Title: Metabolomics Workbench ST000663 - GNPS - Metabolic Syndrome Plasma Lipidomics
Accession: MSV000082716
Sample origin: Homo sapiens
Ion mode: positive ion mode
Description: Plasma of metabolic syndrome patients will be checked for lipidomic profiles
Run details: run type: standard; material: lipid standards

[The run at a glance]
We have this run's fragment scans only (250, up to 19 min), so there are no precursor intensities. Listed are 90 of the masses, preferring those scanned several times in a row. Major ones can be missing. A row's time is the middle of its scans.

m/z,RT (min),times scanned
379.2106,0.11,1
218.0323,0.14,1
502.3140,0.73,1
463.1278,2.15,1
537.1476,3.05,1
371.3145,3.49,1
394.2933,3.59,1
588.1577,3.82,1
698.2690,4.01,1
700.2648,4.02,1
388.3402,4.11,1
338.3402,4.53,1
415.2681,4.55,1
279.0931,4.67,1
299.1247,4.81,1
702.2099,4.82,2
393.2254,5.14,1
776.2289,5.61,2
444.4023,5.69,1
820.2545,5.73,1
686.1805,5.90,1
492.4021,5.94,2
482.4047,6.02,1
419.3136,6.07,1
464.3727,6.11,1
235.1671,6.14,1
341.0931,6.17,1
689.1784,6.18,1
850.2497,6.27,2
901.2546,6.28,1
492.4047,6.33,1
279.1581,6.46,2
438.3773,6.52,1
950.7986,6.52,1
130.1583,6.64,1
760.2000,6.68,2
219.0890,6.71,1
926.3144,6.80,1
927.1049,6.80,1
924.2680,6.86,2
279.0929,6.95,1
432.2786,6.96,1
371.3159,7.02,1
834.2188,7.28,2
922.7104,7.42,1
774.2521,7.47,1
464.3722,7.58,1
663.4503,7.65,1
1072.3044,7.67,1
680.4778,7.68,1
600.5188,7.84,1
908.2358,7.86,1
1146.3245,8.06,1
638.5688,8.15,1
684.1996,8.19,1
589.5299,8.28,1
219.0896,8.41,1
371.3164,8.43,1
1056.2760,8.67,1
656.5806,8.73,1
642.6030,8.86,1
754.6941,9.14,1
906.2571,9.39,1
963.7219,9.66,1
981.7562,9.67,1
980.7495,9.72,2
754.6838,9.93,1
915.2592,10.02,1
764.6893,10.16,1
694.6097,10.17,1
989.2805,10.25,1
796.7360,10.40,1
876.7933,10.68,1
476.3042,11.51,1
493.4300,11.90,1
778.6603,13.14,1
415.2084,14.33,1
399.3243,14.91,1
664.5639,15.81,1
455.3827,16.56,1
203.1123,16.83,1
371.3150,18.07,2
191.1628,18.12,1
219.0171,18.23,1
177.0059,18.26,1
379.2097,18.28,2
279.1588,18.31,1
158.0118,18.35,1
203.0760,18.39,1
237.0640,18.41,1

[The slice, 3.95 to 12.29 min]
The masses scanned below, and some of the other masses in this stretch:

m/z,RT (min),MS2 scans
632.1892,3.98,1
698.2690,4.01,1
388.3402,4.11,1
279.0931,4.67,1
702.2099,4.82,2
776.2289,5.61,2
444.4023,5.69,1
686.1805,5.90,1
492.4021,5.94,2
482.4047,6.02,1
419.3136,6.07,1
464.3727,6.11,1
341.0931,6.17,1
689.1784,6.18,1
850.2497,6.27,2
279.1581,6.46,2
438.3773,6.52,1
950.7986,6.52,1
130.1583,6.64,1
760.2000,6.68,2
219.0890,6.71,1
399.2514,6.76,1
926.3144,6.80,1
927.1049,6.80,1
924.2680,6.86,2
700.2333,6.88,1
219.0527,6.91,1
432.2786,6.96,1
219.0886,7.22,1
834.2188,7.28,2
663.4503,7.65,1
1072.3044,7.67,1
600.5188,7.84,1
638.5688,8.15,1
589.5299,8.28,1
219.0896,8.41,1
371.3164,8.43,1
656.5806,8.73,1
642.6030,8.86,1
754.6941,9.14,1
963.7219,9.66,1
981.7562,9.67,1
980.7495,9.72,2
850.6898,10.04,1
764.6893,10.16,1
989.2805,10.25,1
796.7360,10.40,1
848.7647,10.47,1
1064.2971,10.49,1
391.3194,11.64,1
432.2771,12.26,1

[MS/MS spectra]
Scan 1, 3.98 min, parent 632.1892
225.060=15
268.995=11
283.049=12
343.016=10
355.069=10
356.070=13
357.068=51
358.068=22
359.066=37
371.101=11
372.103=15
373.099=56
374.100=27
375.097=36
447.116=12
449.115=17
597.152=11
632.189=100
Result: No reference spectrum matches. Formula: undetermined. Losses from the precursor: H2O + NH3 to 597.152.

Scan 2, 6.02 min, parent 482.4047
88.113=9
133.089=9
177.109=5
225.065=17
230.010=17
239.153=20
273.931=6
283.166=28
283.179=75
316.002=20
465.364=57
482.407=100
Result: The ion is C25H56NO7+. A better scan would help confirm this.

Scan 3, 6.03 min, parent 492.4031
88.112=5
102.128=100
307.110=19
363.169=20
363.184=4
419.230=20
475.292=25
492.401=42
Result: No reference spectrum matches. Tentative formulas, best first: C30H54NO4+, score 0.36. By mass alone: 102.128 C6H16N+.

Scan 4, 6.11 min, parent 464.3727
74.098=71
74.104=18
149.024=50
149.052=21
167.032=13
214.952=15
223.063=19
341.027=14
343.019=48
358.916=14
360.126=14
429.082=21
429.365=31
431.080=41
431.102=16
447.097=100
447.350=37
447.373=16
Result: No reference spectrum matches. Formula: undetermined. Losses from the precursor: NH3 to 447.350.

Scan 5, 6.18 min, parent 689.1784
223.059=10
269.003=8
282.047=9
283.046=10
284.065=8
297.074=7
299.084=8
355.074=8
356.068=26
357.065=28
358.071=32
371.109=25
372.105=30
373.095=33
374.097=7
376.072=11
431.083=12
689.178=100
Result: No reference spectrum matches. Tentative formulas, best first: C31H33N2O16+, score 0.11.

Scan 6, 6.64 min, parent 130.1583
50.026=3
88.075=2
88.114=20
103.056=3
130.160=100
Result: The ion is C8H20N+.

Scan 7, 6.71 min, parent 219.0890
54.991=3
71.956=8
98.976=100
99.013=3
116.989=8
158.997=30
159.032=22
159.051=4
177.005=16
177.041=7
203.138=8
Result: Likely metal adduct ion.

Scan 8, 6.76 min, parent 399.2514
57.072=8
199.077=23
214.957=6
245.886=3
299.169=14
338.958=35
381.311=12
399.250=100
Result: Ion formula probably C18H40O7P+.

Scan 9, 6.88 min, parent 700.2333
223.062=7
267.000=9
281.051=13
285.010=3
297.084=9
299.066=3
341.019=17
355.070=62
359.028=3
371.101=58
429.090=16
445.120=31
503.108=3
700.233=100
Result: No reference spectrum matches. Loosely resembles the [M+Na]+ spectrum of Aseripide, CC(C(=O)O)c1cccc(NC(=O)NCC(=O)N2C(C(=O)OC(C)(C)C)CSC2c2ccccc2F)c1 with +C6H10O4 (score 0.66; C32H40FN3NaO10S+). Formula: undetermined.

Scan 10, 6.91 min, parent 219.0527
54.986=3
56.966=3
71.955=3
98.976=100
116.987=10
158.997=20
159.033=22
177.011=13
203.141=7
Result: Likely metal adduct ion.

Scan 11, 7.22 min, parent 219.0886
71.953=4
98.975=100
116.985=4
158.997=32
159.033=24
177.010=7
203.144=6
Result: Likely metal adduct ion.

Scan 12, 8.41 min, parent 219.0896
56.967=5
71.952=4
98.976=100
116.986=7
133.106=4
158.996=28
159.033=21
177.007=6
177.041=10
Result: Likely metal adduct ion.

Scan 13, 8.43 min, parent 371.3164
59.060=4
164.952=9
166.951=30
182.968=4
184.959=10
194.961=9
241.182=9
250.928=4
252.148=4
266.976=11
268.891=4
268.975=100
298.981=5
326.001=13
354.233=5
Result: Ion formula probably C22H43O4+. This spectrum alone may not be enough to confirm it. Much of the strong signal is not assigned to this ion.

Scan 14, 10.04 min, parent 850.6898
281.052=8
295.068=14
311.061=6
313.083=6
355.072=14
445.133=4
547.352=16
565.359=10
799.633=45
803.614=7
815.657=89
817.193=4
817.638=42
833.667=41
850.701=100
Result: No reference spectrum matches. Formula: undetermined. Losses from the precursor: NH3 to 833.667, H2O + NH3 to 815.657.

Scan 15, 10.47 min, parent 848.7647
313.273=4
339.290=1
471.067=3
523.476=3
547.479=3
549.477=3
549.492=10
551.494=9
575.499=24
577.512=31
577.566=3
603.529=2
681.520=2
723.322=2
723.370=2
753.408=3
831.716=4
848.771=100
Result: The ion is C53H102NO6+. A better scan would help confirm this.

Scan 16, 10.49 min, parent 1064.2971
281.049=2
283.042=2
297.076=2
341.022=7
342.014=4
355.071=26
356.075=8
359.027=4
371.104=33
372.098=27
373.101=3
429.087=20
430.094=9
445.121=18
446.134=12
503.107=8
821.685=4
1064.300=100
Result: Likely siloxane background ion.

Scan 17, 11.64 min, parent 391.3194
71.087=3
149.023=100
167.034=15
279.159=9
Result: Ion formula probably C25H43O3+. This spectrum alone may not be enough to confirm it.

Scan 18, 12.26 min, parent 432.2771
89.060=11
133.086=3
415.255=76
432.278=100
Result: Likely Nonaethylene glycol, OCCOCCOCCOCCOCCOCCOCCOCCOCCO or a close isomer (C18H38O10, [M+NH4]+). Likely class: Organooxygen compounds.
Candidates for C18H38O10 [M+NH4]+, with the chance of each:
  Nonaethylene glycol, OCCOCCOCCOCCOCCOCCOCCOCCOCCO, p=43%
  not listed, p=57%
Annotated peaks:
  89.060 C4H9O2+
  415.255 C18H39O10+ (loss of NH3)
  432.278 C18H42NO10+ precursor

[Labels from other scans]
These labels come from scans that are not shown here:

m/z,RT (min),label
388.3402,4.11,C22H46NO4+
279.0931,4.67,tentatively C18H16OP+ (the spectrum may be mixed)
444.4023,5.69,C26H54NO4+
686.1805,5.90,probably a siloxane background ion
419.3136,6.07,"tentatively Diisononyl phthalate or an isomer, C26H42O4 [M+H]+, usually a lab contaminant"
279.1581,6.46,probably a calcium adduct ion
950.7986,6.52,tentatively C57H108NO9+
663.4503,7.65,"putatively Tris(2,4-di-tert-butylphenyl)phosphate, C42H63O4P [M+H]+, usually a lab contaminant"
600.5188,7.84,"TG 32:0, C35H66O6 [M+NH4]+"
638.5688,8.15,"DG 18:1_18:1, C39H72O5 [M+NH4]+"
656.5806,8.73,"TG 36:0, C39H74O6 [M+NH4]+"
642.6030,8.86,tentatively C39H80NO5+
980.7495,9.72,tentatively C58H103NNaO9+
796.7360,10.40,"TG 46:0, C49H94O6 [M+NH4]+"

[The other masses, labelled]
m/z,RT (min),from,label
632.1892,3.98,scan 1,unlabelled
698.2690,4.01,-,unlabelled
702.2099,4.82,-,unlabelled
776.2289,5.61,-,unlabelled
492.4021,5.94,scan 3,unlabelled
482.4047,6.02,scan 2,probably C25H56NO7+
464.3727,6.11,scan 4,unlabelled
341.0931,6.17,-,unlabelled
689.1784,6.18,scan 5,unlabelled
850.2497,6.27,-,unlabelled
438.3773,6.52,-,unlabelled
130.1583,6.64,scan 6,probably C8H20N+
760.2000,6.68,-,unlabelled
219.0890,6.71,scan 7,probably a metal adduct ion
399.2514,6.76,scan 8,tentatively C18H40O7P+
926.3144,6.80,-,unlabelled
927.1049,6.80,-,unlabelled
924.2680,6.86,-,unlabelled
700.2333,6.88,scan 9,unlabelled
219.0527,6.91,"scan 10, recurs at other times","probably a metal adduct ion (perhaps background, or a peak's tail)"
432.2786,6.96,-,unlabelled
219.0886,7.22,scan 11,probably a metal adduct ion
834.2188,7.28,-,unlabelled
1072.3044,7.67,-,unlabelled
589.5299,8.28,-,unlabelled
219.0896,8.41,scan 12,probably a metal adduct ion
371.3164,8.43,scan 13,tentatively C22H43O4+ (the spectrum may be mixed)
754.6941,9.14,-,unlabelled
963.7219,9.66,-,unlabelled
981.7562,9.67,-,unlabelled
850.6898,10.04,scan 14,unlabelled
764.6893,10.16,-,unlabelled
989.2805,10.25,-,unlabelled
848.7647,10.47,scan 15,probably C53H102NO6+
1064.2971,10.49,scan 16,probably a siloxane background ion
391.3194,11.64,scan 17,tentatively C25H43O3+
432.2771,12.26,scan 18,"likely Nonaethylene glycol or an isomer, C18H38O10 [M+NH4]+, usually a lab contaminant"